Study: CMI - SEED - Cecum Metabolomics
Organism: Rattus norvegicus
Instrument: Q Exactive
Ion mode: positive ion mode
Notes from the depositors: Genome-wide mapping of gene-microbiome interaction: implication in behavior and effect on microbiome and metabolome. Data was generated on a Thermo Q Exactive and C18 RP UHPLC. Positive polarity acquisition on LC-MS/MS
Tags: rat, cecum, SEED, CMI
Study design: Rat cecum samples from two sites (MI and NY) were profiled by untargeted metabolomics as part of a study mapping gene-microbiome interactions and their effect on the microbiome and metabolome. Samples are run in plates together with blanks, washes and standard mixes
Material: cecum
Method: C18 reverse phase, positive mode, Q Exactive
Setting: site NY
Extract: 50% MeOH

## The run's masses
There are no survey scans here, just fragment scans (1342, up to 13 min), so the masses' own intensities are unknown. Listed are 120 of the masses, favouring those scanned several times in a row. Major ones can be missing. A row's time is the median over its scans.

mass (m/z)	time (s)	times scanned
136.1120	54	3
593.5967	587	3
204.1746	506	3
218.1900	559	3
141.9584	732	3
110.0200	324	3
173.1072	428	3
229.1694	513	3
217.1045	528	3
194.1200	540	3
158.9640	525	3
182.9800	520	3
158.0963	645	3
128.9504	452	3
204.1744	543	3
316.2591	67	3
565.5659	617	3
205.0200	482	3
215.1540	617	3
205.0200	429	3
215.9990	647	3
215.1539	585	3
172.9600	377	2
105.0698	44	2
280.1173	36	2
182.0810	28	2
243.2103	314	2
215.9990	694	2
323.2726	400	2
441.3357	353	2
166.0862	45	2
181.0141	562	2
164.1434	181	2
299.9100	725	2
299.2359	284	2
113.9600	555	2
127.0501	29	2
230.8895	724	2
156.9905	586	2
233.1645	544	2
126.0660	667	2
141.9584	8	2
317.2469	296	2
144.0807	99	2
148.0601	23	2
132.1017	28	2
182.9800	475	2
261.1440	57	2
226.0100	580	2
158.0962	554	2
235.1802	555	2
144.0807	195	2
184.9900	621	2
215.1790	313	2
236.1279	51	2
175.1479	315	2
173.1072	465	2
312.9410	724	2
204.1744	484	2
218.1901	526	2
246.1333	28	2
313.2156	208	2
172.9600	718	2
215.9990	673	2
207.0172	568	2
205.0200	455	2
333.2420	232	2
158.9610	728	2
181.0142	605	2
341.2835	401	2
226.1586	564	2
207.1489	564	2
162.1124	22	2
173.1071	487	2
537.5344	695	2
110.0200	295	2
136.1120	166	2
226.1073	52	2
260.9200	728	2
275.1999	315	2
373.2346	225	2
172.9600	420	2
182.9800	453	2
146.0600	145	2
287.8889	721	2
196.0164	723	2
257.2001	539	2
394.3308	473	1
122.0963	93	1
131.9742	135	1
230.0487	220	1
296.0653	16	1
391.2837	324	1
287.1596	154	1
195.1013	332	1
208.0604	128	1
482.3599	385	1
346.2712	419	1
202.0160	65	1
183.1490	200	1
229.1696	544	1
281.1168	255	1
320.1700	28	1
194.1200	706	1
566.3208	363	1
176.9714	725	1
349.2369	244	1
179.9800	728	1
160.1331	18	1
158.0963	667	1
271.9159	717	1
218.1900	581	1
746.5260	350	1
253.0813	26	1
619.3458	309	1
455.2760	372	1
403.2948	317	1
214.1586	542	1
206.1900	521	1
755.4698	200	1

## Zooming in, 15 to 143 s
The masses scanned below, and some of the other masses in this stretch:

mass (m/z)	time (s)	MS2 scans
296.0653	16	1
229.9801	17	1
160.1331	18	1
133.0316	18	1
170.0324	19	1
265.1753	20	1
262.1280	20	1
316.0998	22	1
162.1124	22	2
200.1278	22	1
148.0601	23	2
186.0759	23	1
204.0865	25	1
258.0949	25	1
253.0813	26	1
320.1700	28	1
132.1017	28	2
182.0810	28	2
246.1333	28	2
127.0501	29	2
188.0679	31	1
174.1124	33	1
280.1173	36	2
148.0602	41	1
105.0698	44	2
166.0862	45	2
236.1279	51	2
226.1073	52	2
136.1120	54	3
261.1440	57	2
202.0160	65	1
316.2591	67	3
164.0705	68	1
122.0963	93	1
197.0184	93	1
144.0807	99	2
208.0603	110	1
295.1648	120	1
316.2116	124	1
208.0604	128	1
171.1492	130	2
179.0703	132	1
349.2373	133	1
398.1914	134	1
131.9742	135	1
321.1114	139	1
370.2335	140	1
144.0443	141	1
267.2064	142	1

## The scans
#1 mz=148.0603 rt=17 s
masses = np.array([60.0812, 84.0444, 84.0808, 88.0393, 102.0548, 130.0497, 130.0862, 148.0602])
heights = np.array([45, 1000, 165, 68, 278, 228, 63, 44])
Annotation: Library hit: glutamic acid; C5H9NO4; [M+H]+; C(N)(CCC(=O)O)C(=O)O.
Fragment ions:
- m/z 148.0602 precursor
- m/z 130.0497 C5H8NO3+ loss of H2O
- m/z 102.0548 C4H8NO2+ loss of CH2O2
- m/z 84.0444 C4H6NO+ loss of CH2O2 + H2O

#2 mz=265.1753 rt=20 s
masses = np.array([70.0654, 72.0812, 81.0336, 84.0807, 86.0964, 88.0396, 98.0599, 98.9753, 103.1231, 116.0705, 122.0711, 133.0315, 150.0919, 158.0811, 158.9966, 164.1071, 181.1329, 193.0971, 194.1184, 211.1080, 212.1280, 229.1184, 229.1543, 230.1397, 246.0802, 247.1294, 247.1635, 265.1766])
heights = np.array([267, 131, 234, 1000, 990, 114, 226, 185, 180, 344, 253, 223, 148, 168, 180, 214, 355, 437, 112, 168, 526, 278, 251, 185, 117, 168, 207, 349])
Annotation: Ion formula probably C11H25N2O5+. This ion alone may not settle the call.
Fragment ions:
- m/z 265.1766 precursor
- m/z 229.1543 C11H21N2O3+ loss of 2 H2O
- m/z 212.1280 C11H18NO3+ loss of 2 H2O + NH3
- m/z 181.1329 C10H17N2O+
- m/z 164.1071 C10H14NO+
- m/z 150.0919 C9H12NO+
- m/z 116.0705 C5H10NO2+
- m/z 103.1231 C5H15N2+
- m/z 98.0599 C5H8NO+
- m/z 88.0396 C3H6NO2+
- m/z 86.0964 C5H12N+
- m/z 84.0807 C5H10N+
- m/z 81.0336 C5H5O+
- m/z 72.0812 C4H10N+
- m/z 70.0654 C4H8N+

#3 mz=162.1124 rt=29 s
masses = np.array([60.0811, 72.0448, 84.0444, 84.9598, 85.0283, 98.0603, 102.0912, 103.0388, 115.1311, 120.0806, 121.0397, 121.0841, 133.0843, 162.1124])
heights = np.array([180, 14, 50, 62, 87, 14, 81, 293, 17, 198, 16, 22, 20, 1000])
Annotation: Composition C7H16NO3+; not identified further.
Fragment ions:
- m/z 162.1124 precursor
- m/z 103.0388 C4H7O3+ loss of C3H9N
- m/z 102.0912 C5H12NO+ loss of C2H4O2
- m/z 98.0603 C5H8NO+
- m/z 85.0283 C4H5O2+
- m/z 84.0444 C4H6NO+
- m/z 72.0448 C3H6NO+ loss of C4H10O2
- m/z 60.0811 C3H10N+

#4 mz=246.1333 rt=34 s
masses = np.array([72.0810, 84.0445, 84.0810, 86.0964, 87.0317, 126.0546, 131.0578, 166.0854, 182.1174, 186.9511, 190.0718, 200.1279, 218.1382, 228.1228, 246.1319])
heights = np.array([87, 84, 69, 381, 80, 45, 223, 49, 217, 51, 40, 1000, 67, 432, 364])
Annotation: Composition C11H20NO5+; not identified further. Likely class: Carboxylic acids and derivatives.
Fragment ions:
- m/z 246.1319 precursor
- m/z 228.1228 C11H18NO4+ loss of H2O
- m/z 218.1382 C10H20NO4+ loss of CO
- m/z 200.1279 C10H18NO3+ loss of CH2O2
- m/z 182.1174 C10H16NO2+ loss of CH2O2 + H2O
- m/z 166.0854 C9H12NO2+
- m/z 126.0546 C6H8NO2+
- m/z 86.0964 C5H12N+
- m/z 84.0810 C5H10N+
- m/z 84.0445 C4H6NO+
- m/z 72.0810 C4H10N+

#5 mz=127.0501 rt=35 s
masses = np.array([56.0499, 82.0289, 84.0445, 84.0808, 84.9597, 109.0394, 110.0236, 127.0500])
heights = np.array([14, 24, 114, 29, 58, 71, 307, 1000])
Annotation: [M+H]+ of Thymine (C5H6N2O2); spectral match. Cc1c[nH]c(=O)[nH]c1=O.
Fragment ions:
- m/z 127.0500 precursor
- m/z 110.0236 C5H4NO2+ loss of NH3
- m/z 109.0394 C5H5N2O+ loss of H2O
- m/z 84.0445 C4H6NO+ loss of HNCO
- m/z 82.0289 C4H4NO+ loss of CH3NO
- m/z 56.0499 C3H6N+ loss of C2HNO2

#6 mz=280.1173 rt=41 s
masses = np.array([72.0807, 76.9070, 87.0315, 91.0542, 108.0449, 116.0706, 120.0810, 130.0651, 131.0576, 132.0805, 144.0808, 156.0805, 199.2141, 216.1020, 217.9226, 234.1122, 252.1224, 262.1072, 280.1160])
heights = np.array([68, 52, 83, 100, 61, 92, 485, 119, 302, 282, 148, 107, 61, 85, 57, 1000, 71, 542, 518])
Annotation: Composition C14H18NO5+; not identified further.
Chance of each structure for C14H19NO6 [M+H-H2O]+:
- O=C(O)C(Cc1ccccc1)NCC(=O)C(O)C(O)CO: 0.27
- O=C(O)C(Cc1ccccc1)NCC1(O)OCC(O)C1O: 0.11
- none of these: 0.62
Fragment ions:
- m/z 280.1160 precursor
- m/z 262.1072 C14H16NO4+ loss of H2O
- m/z 252.1224 C13H18NO4+ loss of CO
- m/z 234.1122 C13H16NO3+ loss of CH2O2
- m/z 216.1020 C13H14NO2+ loss of CH2O2 + H2O
- m/z 156.0805 C11H10N+
- m/z 144.0808 C10H10N+
- m/z 132.0805 C9H10N+
- m/z 130.0651 C9H8N+
- m/z 120.0810 C8H10N+
- m/z 116.0706 C5H10NO2+
- m/z 108.0449 C6H6NO+
- m/z 91.0542 C7H7+
- m/z 72.0807 C4H10N+

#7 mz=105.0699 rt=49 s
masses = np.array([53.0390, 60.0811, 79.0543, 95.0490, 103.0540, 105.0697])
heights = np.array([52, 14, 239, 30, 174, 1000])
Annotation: Composition C8H9+; not identified further.
Fragment ions:
- m/z 105.0697 precursor
- m/z 79.0543 C6H7+ loss of C2H2
- m/z 53.0390 C4H5+ loss of C4H4

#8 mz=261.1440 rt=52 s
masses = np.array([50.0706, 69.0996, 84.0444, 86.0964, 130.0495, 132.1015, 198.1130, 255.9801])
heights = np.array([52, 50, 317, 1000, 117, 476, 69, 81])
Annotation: [M+H]+, C11H20N2O5, CC(C)CC(N=C(O)CCC(N)C(=O)O)C(=O)O, gamma-Glutamylleucine [level 2] Regioisomers cannot be ruled out by MS2.
Fragment ions:
- m/z 198.1130 C10H16NO3+ loss of CH5NO2
- m/z 132.1015 C6H14NO2+
- m/z 130.0495 C5H8NO3+
- m/z 86.0964 C5H12N+
- m/z 84.0444 C4H6NO+

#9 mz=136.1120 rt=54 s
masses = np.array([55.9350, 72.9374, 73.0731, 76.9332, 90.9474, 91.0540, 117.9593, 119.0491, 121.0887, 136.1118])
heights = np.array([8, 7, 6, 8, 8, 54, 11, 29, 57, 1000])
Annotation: Composition C9H14N+; not identified further.
Fragment ions:
- m/z 136.1118 precursor
- m/z 121.0887 C8H11N+•
- m/z 91.0540 C7H7+ loss of C2H7N

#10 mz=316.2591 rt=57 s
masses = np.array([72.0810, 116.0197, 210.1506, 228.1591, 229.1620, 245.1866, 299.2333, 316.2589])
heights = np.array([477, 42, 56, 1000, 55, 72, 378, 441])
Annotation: C16H34N3O3+; most likely C16H33N3O3 as [M+H]+. No structure assigned.
Chance of each structure for C16H33N3O3 [M+H]+:
- NCCCCNCCCNC(=O)CCCCCCCC(=O)O (in silico): 0.14
- NCCCNCCCCNC(=O)CCCCCCCC(=O)O (in silico): 0.06
- none of these: 0.80
Fragment ions:
- m/z 316.2589 precursor
- m/z 299.2333 C16H31N2O3+ loss of NH3
- m/z 245.1866 C12H25N2O3+ loss of C4H9N
- m/z 228.1591 C12H22NO3+ loss of C4H12N2
- m/z 72.0810 C4H10N+

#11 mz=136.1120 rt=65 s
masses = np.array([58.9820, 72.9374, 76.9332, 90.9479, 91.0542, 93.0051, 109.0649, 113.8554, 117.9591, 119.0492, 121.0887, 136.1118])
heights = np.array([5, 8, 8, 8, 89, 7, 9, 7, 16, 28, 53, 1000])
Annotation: Composition C9H14N+; not identified further.
Fragment ions:
- m/z 136.1118 precursor
- m/z 121.0887 C8H11N+•
- m/z 91.0542 C7H7+ loss of C2H7N

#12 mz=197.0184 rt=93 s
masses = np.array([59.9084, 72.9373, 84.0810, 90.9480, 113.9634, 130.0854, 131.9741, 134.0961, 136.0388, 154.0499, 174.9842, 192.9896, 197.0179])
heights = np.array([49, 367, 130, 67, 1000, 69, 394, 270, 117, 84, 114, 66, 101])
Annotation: Likely inorganic or metal-containing ion.

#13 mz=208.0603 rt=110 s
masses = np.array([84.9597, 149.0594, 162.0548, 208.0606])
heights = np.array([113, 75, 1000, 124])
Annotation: C10H10NO4+; most likely C10H9NO4 as [M+H]+. No structure assigned.
Fragment ions:
- m/z 208.0606 precursor
- m/z 162.0548 C9H8NO2+ loss of CH2O2
- m/z 149.0594 C9H9O2+ loss of CHNO2

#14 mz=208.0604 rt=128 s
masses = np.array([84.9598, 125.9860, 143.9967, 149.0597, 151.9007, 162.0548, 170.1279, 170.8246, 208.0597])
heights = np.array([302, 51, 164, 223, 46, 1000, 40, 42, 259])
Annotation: Likely calcium adduct ion: CaC4H14N3O4+.

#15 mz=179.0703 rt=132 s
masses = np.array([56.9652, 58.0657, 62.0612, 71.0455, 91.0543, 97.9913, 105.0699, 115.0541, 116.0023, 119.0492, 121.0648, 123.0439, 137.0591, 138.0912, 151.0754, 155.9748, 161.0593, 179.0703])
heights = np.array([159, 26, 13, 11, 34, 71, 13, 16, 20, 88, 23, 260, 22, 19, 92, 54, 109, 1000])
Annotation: C10H11O3+; most likely C10H10O3 as [M+H]+. No structure assigned.
Chance of each structure for C10H10O3 [M+H]+:
- 5,6-dihydroxy-2-methyl-2,3-dihydroinden-1-one, CC1Cc2cc(O)c(O)cc2C1=O: 0.17
- 3-(3,4-dihydroxyphenyl)-2-methylprop-2-enal, CC(C=O)=Cc1ccc(O)c(O)c1: 0.04
- 6,7-dihydroxy-3,4-dihydro-2H-naphthalen-1-one, O=C1CCCc2cc(O)c(O)cc21: 0.03
- none of these: 0.76
Fragment ions:
- m/z 179.0703 precursor
- m/z 161.0593 C10H9O2+ loss of H2O
- m/z 151.0754 C9H11O2+ loss of CO
- m/z 137.0591 C8H9O2+ loss of C2H2O
- m/z 123.0439 C7H7O2+ loss of C3H4O
- m/z 121.0648 C8H9O+ loss of C2H2O2
- m/z 119.0492 C8H7O+ loss of C2H4O2
- m/z 115.0541 C9H7+ loss of CH2O2 + H2O
- m/z 105.0699 C8H9+ loss of C2H2O3
- m/z 91.0543 C7H7+ loss of C3H4O3

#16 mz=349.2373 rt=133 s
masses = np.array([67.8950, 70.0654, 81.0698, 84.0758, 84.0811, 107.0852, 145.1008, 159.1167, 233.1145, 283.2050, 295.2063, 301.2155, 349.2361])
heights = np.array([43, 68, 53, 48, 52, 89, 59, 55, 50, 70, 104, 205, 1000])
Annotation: Neutral losses: 3 H2O to 295.2063. Small ions: 159.1167 C12H15+, 145.1008 C11H13+, 107.0852 C8H11+, 84.0811 C5H10N+, 81.0698 C6H9+, 70.0654 C4H8N+. Commonly read as 84.0811 (lysine or pipecolate immonium), 70.0654 (proline immonium), though other structures fit.

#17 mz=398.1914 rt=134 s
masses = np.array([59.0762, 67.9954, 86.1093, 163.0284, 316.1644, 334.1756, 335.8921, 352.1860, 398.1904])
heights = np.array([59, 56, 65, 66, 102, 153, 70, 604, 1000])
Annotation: Formula candidates: C18H28N3O7+, score 0.90. The first would be C18H27N3O7 as [M+H]+. Assuming C18H28N3O7+: assigned product ions: 352.1860 C17H26N3O5+, 334.1756 C17H24N3O4+, 316.1644 C17H22N3O3+. Neutral losses: CH2O2 to 352.1860, CH2O2 + H2O to 334.1756.

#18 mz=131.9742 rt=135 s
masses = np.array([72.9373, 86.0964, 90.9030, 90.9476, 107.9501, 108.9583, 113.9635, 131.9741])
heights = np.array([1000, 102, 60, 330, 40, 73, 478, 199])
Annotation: Likely inorganic or metal-containing ion.

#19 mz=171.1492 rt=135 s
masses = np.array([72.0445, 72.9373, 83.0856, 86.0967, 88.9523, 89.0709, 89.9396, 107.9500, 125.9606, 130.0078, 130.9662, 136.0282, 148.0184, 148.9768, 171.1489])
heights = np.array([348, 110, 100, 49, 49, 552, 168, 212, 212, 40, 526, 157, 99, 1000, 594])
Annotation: Ion formula probably C9H19N2O+. Some main peaks are unassigned, so the spectrum may be mixed.

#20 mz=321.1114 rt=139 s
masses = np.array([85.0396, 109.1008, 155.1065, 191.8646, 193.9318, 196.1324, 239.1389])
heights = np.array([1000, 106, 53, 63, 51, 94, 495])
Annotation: Formula candidates: C12H21N2O6S+, score 0.53. The first would be C12H20N2O6S as [M+H]+. Assuming C12H21N2O6S+: assigned ions: 239.1389 C12H19N2O3+, 196.1324 C11H18NO2+, 155.1065 C9H15O2+, 109.1008 C8H13+, 85.0396 C3H5N2O+.

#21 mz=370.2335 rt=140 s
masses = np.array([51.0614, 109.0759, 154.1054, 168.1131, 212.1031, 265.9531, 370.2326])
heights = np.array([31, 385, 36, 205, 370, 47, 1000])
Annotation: Ion formula probably C18H32N3O5+. This scan alone may not settle the call.
Fragment ions:
- m/z 370.2326 precursor
- m/z 212.1031 C9H14N3O3+
- m/z 168.1131 C8H14N3O+
- m/z 109.0759 C6H9N2+

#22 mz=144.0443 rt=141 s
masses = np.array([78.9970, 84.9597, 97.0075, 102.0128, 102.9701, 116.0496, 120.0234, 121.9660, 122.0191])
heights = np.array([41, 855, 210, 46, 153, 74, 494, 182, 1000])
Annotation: Ion formula probably C9H6NO+. This ion alone may not settle the call. Some main peaks are unassigned, so the spectrum may be mixed.

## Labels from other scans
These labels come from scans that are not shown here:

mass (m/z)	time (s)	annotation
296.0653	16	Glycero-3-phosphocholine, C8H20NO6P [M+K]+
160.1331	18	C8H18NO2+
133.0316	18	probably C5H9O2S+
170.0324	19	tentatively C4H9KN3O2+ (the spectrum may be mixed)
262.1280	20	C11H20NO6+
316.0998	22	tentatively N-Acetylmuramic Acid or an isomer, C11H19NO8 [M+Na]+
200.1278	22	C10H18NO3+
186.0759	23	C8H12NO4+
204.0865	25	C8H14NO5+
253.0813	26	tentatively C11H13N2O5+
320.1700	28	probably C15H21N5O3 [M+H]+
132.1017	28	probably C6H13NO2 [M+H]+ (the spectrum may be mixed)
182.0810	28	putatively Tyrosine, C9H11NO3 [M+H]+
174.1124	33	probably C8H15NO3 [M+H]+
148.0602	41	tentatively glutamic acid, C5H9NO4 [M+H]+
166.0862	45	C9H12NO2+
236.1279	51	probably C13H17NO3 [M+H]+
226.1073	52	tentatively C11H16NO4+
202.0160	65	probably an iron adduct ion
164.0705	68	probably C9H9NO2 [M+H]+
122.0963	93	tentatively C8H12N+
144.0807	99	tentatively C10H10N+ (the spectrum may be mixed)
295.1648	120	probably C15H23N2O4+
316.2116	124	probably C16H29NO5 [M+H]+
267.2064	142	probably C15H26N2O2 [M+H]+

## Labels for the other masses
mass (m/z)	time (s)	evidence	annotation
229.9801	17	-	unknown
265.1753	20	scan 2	tentatively C11H25N2O5+
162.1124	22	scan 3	C7H16NO3+
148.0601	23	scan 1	putatively glutamic acid, C5H9NO4 [M+H]+
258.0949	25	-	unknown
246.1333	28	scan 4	C11H20NO5+
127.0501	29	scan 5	putatively Thymine, C5H6N2O2 [M+H]+
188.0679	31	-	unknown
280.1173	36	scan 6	C14H18NO5+
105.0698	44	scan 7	C8H9+
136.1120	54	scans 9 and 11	C9H14N+
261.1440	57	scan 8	putatively gamma-Glutamylleucine or an isomer, C11H20N2O5 [M+H]+
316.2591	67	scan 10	probably C16H33N3O3 [M+H]+
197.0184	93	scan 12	probably an inorganic or metal-containing ion
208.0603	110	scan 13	probably C10H9NO4 [M+H]+
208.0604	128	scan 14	probably a calcium adduct ion
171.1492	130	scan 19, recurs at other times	tentatively C9H19N2O+ (the spectrum may be mixed) (perhaps background, or a peak's tail)
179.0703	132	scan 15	probably C10H10O3 [M+H]+
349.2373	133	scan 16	unknown
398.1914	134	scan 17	unknown
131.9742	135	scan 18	probably an inorganic or metal-containing ion
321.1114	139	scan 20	unknown
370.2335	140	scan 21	tentatively C18H32N3O5+
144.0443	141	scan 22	tentatively C9H6NO+ (the spectrum may be mixed)